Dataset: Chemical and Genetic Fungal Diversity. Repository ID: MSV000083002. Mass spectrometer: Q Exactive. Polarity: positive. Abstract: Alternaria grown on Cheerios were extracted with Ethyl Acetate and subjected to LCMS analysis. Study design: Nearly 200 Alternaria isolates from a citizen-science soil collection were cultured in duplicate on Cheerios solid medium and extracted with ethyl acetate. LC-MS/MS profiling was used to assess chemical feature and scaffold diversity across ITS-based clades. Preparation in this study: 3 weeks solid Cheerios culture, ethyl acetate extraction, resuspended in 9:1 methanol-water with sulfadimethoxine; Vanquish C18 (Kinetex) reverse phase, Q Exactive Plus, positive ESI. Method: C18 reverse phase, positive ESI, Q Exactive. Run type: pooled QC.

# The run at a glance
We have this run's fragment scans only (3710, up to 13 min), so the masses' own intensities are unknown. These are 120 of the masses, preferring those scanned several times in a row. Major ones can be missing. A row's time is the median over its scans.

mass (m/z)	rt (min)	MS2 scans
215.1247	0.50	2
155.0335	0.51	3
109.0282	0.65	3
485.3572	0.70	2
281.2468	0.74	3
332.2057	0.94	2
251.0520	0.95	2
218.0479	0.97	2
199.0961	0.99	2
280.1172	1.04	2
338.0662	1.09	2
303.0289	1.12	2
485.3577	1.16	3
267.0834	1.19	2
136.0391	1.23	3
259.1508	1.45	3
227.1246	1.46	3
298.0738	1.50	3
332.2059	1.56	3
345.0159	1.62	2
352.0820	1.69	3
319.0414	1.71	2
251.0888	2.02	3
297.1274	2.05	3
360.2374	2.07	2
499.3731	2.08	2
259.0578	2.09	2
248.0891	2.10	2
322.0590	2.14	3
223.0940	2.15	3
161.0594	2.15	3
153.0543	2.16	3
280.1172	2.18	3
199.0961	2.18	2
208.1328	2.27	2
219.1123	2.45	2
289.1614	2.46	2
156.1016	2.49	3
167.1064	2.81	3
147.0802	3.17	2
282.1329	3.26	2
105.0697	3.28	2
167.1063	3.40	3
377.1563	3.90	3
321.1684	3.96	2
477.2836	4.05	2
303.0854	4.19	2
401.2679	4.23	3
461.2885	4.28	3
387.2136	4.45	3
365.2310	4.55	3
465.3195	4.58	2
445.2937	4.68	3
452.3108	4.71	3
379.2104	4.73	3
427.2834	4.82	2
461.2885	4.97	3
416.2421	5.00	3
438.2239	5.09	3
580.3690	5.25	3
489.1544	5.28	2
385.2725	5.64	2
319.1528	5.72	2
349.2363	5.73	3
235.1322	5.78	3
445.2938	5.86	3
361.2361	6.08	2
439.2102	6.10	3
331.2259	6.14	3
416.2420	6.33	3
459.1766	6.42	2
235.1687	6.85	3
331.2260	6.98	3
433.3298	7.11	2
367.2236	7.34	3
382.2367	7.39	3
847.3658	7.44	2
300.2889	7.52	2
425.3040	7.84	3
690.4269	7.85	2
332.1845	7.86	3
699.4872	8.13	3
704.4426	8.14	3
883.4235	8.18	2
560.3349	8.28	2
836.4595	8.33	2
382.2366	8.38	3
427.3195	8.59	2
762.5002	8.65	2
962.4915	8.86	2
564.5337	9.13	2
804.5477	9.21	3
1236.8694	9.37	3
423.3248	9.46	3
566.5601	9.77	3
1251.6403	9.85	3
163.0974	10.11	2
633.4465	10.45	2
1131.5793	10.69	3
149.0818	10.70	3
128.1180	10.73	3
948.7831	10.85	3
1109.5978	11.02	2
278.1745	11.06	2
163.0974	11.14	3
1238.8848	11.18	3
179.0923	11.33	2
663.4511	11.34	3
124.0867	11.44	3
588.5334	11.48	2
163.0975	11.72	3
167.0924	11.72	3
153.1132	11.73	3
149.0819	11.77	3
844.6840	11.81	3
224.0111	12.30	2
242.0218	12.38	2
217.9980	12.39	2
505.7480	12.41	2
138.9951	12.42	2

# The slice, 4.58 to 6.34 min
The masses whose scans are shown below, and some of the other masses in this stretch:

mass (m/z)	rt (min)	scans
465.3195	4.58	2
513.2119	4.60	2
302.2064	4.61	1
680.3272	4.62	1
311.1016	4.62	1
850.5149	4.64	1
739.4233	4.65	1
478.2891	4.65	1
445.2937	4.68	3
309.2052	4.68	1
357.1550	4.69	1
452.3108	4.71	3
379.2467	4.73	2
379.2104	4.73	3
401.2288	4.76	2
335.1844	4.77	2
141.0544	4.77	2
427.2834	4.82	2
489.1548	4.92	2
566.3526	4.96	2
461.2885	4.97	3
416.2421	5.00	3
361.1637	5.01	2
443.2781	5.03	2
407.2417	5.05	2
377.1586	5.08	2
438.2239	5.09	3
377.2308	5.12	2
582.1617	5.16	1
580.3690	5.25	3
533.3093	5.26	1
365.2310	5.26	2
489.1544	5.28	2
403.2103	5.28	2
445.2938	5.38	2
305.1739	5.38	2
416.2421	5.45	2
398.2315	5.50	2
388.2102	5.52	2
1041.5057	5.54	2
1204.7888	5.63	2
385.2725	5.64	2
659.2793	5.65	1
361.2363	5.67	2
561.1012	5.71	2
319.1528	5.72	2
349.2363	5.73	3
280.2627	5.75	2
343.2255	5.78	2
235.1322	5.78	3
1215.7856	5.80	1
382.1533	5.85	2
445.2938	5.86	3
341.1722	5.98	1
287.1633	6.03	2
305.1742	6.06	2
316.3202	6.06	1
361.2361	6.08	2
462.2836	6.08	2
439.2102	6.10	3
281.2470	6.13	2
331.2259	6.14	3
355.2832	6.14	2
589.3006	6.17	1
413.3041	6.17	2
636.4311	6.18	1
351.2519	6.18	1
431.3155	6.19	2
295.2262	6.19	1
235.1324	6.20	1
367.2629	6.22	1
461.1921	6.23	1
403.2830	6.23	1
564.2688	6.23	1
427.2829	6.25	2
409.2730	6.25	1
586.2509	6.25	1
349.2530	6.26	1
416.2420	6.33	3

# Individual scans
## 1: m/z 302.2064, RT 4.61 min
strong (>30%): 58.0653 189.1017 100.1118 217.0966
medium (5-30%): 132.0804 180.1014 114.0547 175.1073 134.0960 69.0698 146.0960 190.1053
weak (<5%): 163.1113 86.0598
Low-mass fragments fit 114.0547 C5H8NO2+, 100.1118 C6H14N+, 69.0698 C5H9+, 58.0653 C3H8N+. Ranked ion formulas (unconfirmed): C14H28N3O4+ 0.41.

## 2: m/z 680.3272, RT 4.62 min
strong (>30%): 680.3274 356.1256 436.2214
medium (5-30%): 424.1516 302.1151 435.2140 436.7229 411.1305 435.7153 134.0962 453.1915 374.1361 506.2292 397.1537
Low-mass fragments fit 134.0962 C9H12N+.

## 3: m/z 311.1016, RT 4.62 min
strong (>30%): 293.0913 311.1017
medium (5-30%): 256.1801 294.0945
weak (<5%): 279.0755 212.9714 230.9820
C17H15N2O4+; most likely C17H14N2O4 as [M+H]+. No structure assigned. (p = 0.86).
Peaks:
279.0755 = C16H11N2O3+ (loss of CH4O)
293.0913 = C17H13N2O3+ (loss of H2O)
311.1017 = C17H15N2O4+ (precursor)
Candidates for C17H14N2O4 [M+H]+, with the chance of each:
COc1cc(C=Cc2nc3c(C(=O)O)cccc3[nH]2)ccc1O (41%)
none of these (59%)

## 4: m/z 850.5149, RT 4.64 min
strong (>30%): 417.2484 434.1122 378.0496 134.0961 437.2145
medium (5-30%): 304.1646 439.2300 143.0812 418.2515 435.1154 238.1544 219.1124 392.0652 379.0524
C44H68N9O8+; most likely C22H32N4O4 as [2M+NH4]+. No structure assigned. Another ion of the same compound would help confirm this. (p = 0.70).
Peaks:
134.0961 = C9H12N+
143.0812 = C6H11N2O2+
219.1124 = C12H15N2O2+
238.1544 = C12H20N3O2+
304.1646 = C16H22N3O3+
434.1122 = C26H16N3O4+
439.2300 = C19H31N6O6+

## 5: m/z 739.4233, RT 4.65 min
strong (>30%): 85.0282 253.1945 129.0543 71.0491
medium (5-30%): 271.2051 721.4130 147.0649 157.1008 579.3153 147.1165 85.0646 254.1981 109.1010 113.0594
[M+H]+ of C39H62O13; a weak lead is CC1OC(OC2C(OC3CCC4(C)C(=CCC5C4CCC4(C)C5CC5OC6(CCC(CO)CO6)C(C)C54)C3)OC(CO)C(O)C2O)C(O)C(O)C1O or something close to it. (p = 0.52). Class: Steroids and steroid derivatives.
Peaks:
71.0491 = C4H7O+
85.0282 = C4H5O2+
85.0646 = C5H9O+
109.1010 = C8H13+
113.0594 = C6H9O2+
129.0543 = C6H9O3+
147.0649 = C6H11O4+
147.1165 = C11H15+
157.1008 = C12H13+
253.1945 = C19H25+
271.2051 = C19H27O+
579.3153 = C31H47O10+
721.4130 = C39H61O12+ (loss of H2O)

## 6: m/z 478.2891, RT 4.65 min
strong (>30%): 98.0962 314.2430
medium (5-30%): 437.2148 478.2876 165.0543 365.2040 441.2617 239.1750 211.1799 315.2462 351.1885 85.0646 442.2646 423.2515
C25H40N3O6+; most likely C25H39N3O6 as [M+H]+. No structure assigned. (p = 0.82).
Peaks:
85.0646 = C5H9O+
98.0962 = C6H12N+
165.0543 = C9H9O3+
211.1799 = C12H23N2O+
239.1750 = C13H23N2O2+
314.2430 = C16H32N3O3+
441.2617 = C25H35N3O4+•
478.2876 = C25H40N3O6+ (precursor)

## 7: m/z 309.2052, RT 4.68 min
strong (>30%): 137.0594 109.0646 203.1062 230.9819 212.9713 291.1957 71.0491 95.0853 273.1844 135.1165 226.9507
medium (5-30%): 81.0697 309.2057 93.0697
Ion formula probably C18H29O4+. (p = 0.81).
Peaks:
71.0491 = C4H7O+
81.0697 = C6H9+
93.0697 = C7H9+
95.0853 = C7H11+
109.0646 = C7H9O+
135.1165 = C10H15+
137.0594 = C8H9O2+
273.1844 = C18H25O2+ (loss of 2 H2O)
291.1957 = C18H27O3+ (loss of H2O)
309.2057 = C18H29O4+ (precursor)

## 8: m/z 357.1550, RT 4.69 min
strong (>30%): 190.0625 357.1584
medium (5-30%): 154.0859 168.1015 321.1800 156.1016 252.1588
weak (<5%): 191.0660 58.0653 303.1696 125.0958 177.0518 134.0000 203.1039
Low-mass fragments fit 156.1016 C8H14NO2+, 154.0859 C8H12NO2+.

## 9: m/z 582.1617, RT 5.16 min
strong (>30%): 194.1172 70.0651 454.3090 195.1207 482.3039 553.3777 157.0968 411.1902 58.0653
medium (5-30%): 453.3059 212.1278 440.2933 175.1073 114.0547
Ion formula probably C29H28NO12+. A better scan would help confirm this. Some main peaks are unassigned, so the spectrum may be mixed.

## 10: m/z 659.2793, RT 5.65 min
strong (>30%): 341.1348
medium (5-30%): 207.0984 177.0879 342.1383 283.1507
Ion formula probably C36H44NaO10+. Another ion of the same compound would help confirm this. (p = 0.56).
Peaks:
177.0879 = C9H14NaO2+
207.0984 = C10H16NaO3+
283.1507 = C13H24NaO5+
341.1348 = C18H22NaO5+

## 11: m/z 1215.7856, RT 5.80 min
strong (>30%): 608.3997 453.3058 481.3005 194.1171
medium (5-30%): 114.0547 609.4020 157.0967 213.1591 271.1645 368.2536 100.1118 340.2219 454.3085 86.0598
Low-mass fragments fit 157.0967 C7H13N2O2+, 114.0547 C5H8NO2+, 100.1118 C6H14N+, 86.0598 C4H8NO+.

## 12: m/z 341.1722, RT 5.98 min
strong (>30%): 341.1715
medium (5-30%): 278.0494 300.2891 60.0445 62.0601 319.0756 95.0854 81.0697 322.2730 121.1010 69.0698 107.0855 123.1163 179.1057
C19H26NaO4+; most likely C19H26O4 as [M+Na]+. No structure assigned. (p = 0.79).
Peaks:
69.0698 = C5H9+
81.0697 = C6H9+
95.0854 = C7H11+
107.0855 = C8H11+
121.1010 = C9H13+
123.1163 = C9H15+
179.1057 = C11H15O2+
341.1715 = C19H26NaO4+ (precursor)

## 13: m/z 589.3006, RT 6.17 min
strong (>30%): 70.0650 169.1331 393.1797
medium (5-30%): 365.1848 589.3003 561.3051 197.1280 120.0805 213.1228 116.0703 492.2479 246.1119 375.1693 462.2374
C33H41N4O6+; most likely C33H40N4O6 as [M+H]+. No structure assigned. (p = 1.00). Class: Peptidomimetics.
Peaks:
70.0650 = C4H8N+
116.0703 = C5H10NO2+
120.0805 = C8H10N+
169.1331 = C9H17N2O+
197.1280 = C10H17N2O2+
213.1228 = C10H17N2O3+
246.1119 = C14H16NO3+
365.1848 = C22H25N2O3+
375.1693 = C23H23N2O3+
393.1797 = C23H25N2O4+
462.2374 = C27H32N3O4+
492.2479 = C28H34N3O5+ (loss of C5H7NO)
561.3051 = C32H41N4O5+ (loss of CO)
589.3003 = C33H41N4O6+ (precursor)
Candidates for C33H40N4O6 [M+H]+, with the chance of each:
CC(C)C1NC(=O)C2CCCN2C(=O)C(Cc2ccccc2)NC(=O)C(Cc2ccccc2)OC(=O)C2CCCN2C1=O (in silico) (21%)
none of these (79%)

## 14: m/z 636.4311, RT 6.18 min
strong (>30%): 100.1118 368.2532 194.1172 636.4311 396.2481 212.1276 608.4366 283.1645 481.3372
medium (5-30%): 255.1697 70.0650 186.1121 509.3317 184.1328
C33H58N5O7+; most likely C33H57N5O7 as [M+H]+. No structure assigned. (p = 1.00). Class: Peptidomimetics.
Peaks:
70.0650 = C4H8N+
100.1118 = C6H14N+
184.1328 = C10H18NO2+
186.1121 = C9H16NO3+
194.1172 = C11H16NO2+
212.1276 = C11H18NO3+
255.1697 = C13H23N2O3+
283.1645 = C14H23N2O4+
368.2532 = C19H34N3O4+
396.2481 = C20H34N3O5+
481.3372 = C25H45N4O5+
509.3317 = C26H45N4O6+
608.4366 = C32H58N5O6+ (loss of CO)
636.4311 = C33H58N5O7+ (precursor)

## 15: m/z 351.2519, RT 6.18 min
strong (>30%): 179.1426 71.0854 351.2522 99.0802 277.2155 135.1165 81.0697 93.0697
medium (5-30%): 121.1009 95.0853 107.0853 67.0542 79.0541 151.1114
Ion formula C21H35O4+; adduct and structure open. (p = 1.00).
Peaks:
67.0542 = C5H7+
71.0854 = C5H11+
79.0541 = C6H7+
81.0697 = C6H9+
93.0697 = C7H9+
95.0853 = C7H11+
99.0802 = C6H11O+
107.0853 = C8H11+
121.1009 = C9H13+
135.1165 = C10H15+
151.1114 = C10H15O+
179.1426 = C12H19O+
277.2155 = C18H29O2+ (loss of C3H6O2)
351.2522 = C21H35O4+ (precursor)

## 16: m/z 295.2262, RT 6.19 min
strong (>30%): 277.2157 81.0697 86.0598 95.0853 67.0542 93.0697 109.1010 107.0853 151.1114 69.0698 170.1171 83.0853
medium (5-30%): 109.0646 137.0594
Ion formula C18H31O3+; adduct and structure open. (p = 1.00).
Peaks:
67.0542 = C5H7+
69.0698 = C5H9+
81.0697 = C6H9+
83.0853 = C6H11+
93.0697 = C7H9+
95.0853 = C7H11+
107.0853 = C8H11+
109.0646 = C7H9O+
109.1010 = C8H13+
137.0594 = C8H9O2+
151.1114 = C10H15O+
277.2157 = C18H29O2+ (loss of H2O)

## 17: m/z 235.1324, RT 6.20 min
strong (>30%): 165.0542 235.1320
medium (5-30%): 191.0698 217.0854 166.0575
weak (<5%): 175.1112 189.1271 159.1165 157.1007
Ion formula C14H19O3+; adduct and structure open. (p = 0.99).
Peaks:
165.0542 = C9H9O3+ (loss of C5H10)
191.0698 = C11H11O3+ (loss of C3H8)
235.1320 = C14H19O3+ (precursor)

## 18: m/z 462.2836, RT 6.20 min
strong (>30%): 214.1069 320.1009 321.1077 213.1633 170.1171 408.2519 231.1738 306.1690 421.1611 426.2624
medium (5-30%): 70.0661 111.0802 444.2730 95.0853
C26H40NO6+; most likely C26H39NO6 as [M+H]+. No structure assigned. (p = 0.95).
Peaks:
95.0853 = C7H11+
111.0802 = C7H11O+
170.1171 = C9H16NO2+
213.1633 = C16H21+
214.1069 = C10H16NO4+
231.1738 = C16H23O+
306.1690 = C17H24NO4+
408.2519 = C26H34NO3+ (loss of 3 H2O)
426.2624 = C26H36NO4+ (loss of 2 H2O)
444.2730 = C26H38NO5+ (loss of H2O)

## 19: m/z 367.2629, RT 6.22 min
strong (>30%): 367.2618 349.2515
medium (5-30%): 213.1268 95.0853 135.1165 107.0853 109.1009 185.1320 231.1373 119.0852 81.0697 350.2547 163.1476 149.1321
Ion formula C25H35O2+; adduct and structure open. (p = 1.00). Class: Prenol lipids.
Peaks:
81.0697 = C6H9+
95.0853 = C7H11+
107.0853 = C8H11+
109.1009 = C8H13+
119.0852 = C9H11+
135.1165 = C10H15+
149.1321 = C11H17+
163.1476 = C12H19+
185.1320 = C14H17+
213.1268 = C15H17O+
231.1373 = C15H19O2+
349.2515 = C25H33O+ (loss of H2O)
367.2618 = C25H35O2+ (precursor)

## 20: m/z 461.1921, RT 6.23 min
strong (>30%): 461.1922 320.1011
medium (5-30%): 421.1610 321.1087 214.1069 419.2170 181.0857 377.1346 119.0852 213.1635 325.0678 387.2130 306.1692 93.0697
Ion formula probably C26H30NaO6+. A better scan would help confirm this. (p = 0.76).
Peaks:
93.0697 = C7H9+
119.0852 = C9H11+
181.0857 = C10H13O3+
213.1635 = C16H21+
320.1011 = C18H17NaO4+•
321.1087 = C18H18NaO4+
325.0678 = C16H14NaO6+
377.1346 = C21H22NaO5+ (loss of C5H8O)
421.1610 = C23H26NaO6+ (loss of C3H4)
461.1922 = C26H30NaO6+ (precursor)

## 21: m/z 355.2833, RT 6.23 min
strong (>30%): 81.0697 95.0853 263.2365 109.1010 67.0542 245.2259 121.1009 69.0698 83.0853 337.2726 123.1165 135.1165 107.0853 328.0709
C21H39O4+; most likely C21H38O4 as [M+H]+. No structure assigned. (p = 0.95).
Peaks:
67.0542 = C5H7+
69.0698 = C5H9+
81.0697 = C6H9+
83.0853 = C6H11+
95.0853 = C7H11+
107.0853 = C8H11+
109.1010 = C8H13+
121.1009 = C9H13+
123.1165 = C9H15+
135.1165 = C10H15+
245.2259 = C18H29+
263.2365 = C18H31O+ (loss of C3H8O3)
337.2726 = C21H37O3+ (loss of H2O)

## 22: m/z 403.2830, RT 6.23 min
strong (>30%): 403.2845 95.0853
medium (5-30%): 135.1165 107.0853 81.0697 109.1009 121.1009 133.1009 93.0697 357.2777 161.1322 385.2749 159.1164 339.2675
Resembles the [M+H-H2O]+ spectrum of Asiatic Acid (CC1CCC2(C(=O)O)CCC3(C)C(=CCC4C5(C)CC(O)C(O)C(C)(CO)C5CCC43C)C2C1C, m/z 471.3469); the precursor differs by -C5H8. Ion formula C25H39O4+. The scaffold is a hypothesis.
Peaks:
81.0697 = C6H9+
93.0697 = C7H9+
95.0853 = C7H11+
107.0853 = C8H11+
109.1009 = C8H13+
121.1009 = C9H13+
133.1009 = C10H13+
135.1165 = C10H15+
159.1164 = C12H15+
161.1322 = C12H17+
339.2675 = C24H35O+ (loss of CH2O2 + H2O)
357.2777 = C24H37O2+ (loss of CH2O2)
403.2845 = C25H39O4+ (precursor)

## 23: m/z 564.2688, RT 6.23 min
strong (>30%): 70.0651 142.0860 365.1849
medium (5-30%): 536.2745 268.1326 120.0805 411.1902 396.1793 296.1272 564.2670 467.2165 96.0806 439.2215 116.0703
C31H38N3O7+; most likely C31H37N3O7 as [M+H]+. No structure assigned. (p = 0.99). Class: Peptidomimetics.
Peaks:
70.0651 = C4H8N+
96.0806 = C6H10N+
116.0703 = C5H10NO2+
120.0805 = C8H10N+
142.0860 = C7H12NO2+
268.1326 = C17H18NO2+
296.1272 = C18H18NO3+
365.1849 = C22H25N2O3+
396.1793 = C23H26NO5+
411.1902 = C23H27N2O5+
439.2215 = C25H31N2O5+
467.2165 = C26H31N2O6+ (loss of C5H7NO)
536.2745 = C30H38N3O6+ (loss of CO)
564.2670 = C31H38N3O7+ (precursor)
Candidates for C31H37N3O7 [M+H]+, with the chance of each:
CC1NC(=O)C(C(C)C)OC(=O)C(Cc2ccccc2)NC(=O)C(Cc2ccccc2)OC(=O)C2CCCN2C1=O (in silico) (18%)
none of these (82%)

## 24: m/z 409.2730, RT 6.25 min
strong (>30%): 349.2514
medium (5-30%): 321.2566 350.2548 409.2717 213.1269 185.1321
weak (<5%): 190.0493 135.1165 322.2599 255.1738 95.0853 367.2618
Ion formula C27H37O3+; adduct and structure open. (p = 0.96).
Peaks:
135.1165 = C10H15+
185.1321 = C14H17+
213.1269 = C15H17O+
321.2566 = C24H33+ (loss of C3H4O3)
349.2514 = C25H33O+ (loss of C2H4O2)
409.2717 = C27H37O3+ (precursor)

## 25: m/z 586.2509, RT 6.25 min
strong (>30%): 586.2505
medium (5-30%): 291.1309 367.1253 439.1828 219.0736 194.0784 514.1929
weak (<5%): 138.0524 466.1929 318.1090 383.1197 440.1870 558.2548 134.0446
Elutes with scan 23, and the two masses fit one molecule, C31H37N3O7, as [M+H]+ there and [M+Na]+ here. The ion is then C31H37N3NaO7+.
Peaks:
134.0446 = C4H8NO4+
138.0524 = C5H9NNaO2+
194.0784 = C8H13NNaO3+
219.0736 = C9H12N2NaO3+
291.1309 = C13H20N2NaO4+
318.1090 = C18H17NNaO3+
367.1253 = C18H20N2NaO5+
383.1197 = C18H20N2NaO6+
439.1828 = C22H28N2NaO6+
466.1929 = C23H29N3NaO6+
514.1929 = C27H29N3NaO6+ (loss of C4H8O)
558.2548 = C30H37N3NaO6+ (loss of CO)
586.2505 = C31H37N3NaO7+ (precursor)
Candidates for C31H37N3O7 [M+Na]+, with the chance of each:
CC1NC(=O)C(C(C)C)OC(=O)C(Cc2ccccc2)NC(=O)C(Cc2ccccc2)OC(=O)C2CCCN2C1=O (in silico) (14%)
none of these (86%)

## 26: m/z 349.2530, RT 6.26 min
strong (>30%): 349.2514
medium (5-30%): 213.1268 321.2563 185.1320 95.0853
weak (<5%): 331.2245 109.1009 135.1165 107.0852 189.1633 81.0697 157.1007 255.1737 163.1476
Ion formula C25H33O+; adduct and structure open. (p = 0.93).
Peaks:
81.0697 = C6H9+
95.0853 = C7H11+
107.0852 = C8H11+
109.1009 = C8H13+
135.1165 = C10H15+
157.1007 = C12H13+
163.1476 = C12H19+
185.1320 = C14H17+
189.1633 = C14H21+
213.1268 = C15H17O+
255.1737 = C18H23O+ (loss of C7H10)
321.2563 = C24H33+ (loss of CO)
349.2514 = C25H33O+ (precursor)

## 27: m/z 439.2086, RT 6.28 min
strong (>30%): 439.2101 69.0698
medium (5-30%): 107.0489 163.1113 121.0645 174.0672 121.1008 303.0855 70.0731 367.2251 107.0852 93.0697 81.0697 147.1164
C26H31O6+; most likely C26H30O6 as [M+H]+. No structure assigned. (p = 0.87).
Peaks:
69.0698 = C5H9+
81.0697 = C6H9+
93.0697 = C7H9+
107.0489 = C7H7O+
107.0852 = C8H11+
121.0645 = C8H9O+
121.1008 = C9H13+
147.1164 = C11H15+
163.1113 = C11H15O+
174.0672 = C11H10O2+•
303.0855 = C16H15O6+
367.2251 = C24H31O3+ (loss of C2O3)
439.2101 = C26H31O6+ (precursor)
Candidates for C26H30O6 [M+H]+, with the chance of each:
CCC(C)C=CC=CC=CC(=O)C=C(O)C1=C2CC3=C(COC(C)C3)C(=O)C2(C)OC1=O (in silico) (10%)
none of these (90%)

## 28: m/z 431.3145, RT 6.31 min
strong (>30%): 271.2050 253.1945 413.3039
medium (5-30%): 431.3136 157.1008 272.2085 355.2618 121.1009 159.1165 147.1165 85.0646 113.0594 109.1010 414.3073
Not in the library, but it fragments like diosgenin (CC1CCC2(OC1)OC1CC3C4CC=C5CC(O)CCC5(C)C4CCC3(C)C1C2C) offset by +15.9949 = +O. So [M+H]+ of C27H42O4. Treat the relationship as a lead only.
Peaks:
109.1010 = C8H13+
121.1009 = C9H13+
147.1165 = C11H15+
157.1008 = C12H13+
159.1165 = C12H15+
253.1945 = C19H25+
271.2050 = C19H27O+
431.3136 = C27H43O4+ (precursor)

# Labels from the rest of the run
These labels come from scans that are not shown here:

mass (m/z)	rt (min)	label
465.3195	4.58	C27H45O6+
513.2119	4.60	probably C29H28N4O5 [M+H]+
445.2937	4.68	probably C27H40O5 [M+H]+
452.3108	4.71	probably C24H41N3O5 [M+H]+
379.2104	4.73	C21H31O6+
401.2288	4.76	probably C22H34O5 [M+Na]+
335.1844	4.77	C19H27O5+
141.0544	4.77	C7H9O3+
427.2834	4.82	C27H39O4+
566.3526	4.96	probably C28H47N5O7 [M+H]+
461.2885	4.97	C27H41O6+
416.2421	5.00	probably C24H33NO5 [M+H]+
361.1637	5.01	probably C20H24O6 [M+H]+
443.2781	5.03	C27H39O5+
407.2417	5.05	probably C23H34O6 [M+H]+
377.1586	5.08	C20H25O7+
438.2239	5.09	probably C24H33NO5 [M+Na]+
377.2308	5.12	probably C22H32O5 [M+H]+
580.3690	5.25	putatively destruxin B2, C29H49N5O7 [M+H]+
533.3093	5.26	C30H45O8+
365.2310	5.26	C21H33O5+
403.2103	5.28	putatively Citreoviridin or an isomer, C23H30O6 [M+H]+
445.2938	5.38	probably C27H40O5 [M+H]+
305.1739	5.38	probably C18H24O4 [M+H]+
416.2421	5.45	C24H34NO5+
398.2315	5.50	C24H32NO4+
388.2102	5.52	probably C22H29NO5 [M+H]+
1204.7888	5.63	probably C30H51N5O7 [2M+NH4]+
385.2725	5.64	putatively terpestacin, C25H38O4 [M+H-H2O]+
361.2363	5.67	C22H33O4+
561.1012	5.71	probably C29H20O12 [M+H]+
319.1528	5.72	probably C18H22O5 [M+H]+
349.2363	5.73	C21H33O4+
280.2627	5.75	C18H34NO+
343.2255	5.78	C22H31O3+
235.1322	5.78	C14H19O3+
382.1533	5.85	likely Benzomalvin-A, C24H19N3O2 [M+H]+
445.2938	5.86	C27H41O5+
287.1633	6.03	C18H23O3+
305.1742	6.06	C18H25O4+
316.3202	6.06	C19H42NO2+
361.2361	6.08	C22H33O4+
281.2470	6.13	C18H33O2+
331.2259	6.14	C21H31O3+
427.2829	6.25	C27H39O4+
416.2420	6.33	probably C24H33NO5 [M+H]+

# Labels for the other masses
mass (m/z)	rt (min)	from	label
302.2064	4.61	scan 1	unlabelled
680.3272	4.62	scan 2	unlabelled
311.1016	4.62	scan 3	probably C17H14N2O4 [M+H]+
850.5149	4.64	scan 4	probably C22H32N4O4 [2M+NH4]+
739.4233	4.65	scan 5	tentatively CC1OC(OC2C(OC3CCC4(C)C(=CCC5C4CCC4(C)C5CC5OC6(CCC(CO)CO6)C(C)C54)C3)OC(CO)C(O)C2O)C(O)C(O)C1O or an isomer, C39H62O13 [M+H]+
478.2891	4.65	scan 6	probably C25H39N3O6 [M+H]+
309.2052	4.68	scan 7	tentatively C18H29O4+
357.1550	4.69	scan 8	unlabelled
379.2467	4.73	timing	probably [M+H]+ of the molecule that gives 401.2288 (C22H34O5)
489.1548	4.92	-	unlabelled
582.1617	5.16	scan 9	tentatively C29H28NO12+ (the spectrum may be mixed)
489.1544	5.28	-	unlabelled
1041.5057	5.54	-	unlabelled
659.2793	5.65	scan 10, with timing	probably [2M+Na]+ of the molecule that gives 319.1528 (C18H22O5)
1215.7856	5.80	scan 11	unlabelled
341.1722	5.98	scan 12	probably C19H26O4 [M+Na]+
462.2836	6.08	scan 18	probably C26H39NO6 [M+H]+
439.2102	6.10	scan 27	probably C26H30O6 [M+H]+
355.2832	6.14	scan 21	probably C21H38O4 [M+H]+
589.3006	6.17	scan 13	probably C33H40N4O6 [M+H]+
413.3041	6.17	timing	probably [M+H-H2O]+ of the molecule that gives 431.3155 (C27H42O4)
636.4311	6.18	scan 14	probably C33H57N5O7 [M+H]+
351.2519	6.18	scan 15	C21H35O4+
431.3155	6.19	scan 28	probably C27H42O4 [M+H]+
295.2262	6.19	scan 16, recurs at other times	C18H31O3+ (perhaps background, or a peak's tail)
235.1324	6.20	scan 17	C14H19O3+
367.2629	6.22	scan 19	C25H35O2+
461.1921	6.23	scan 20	tentatively C26H30NaO6+
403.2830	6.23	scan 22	C25H39O4+
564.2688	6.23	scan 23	probably C31H37N3O7 [M+H]+
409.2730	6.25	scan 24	C27H37O3+
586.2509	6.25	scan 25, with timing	probably [M+Na]+ of the molecule that gives 564.2688 (C31H37N3O7)
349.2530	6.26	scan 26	C25H33O+

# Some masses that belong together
- At 4.76 min, 2 masses probably come from one molecule, C22H34O5: 401.2288 [M+Na]+ and 379.2467 [M+H]+.
- At 5.72 min, 2 masses probably come from one molecule, C18H22O5: 319.1528 [M+H]+ and 659.2793 [2M+Na]+.
- At 6.19 min, 2 masses probably come from one molecule, C27H42O4: 431.3155 [M+H]+ and 413.3041 [M+H-H2O]+.
- At 6.23 min, 2 masses probably come from one molecule, C31H37N3O7: 564.2688 [M+H]+ and 586.2509 [M+Na]+.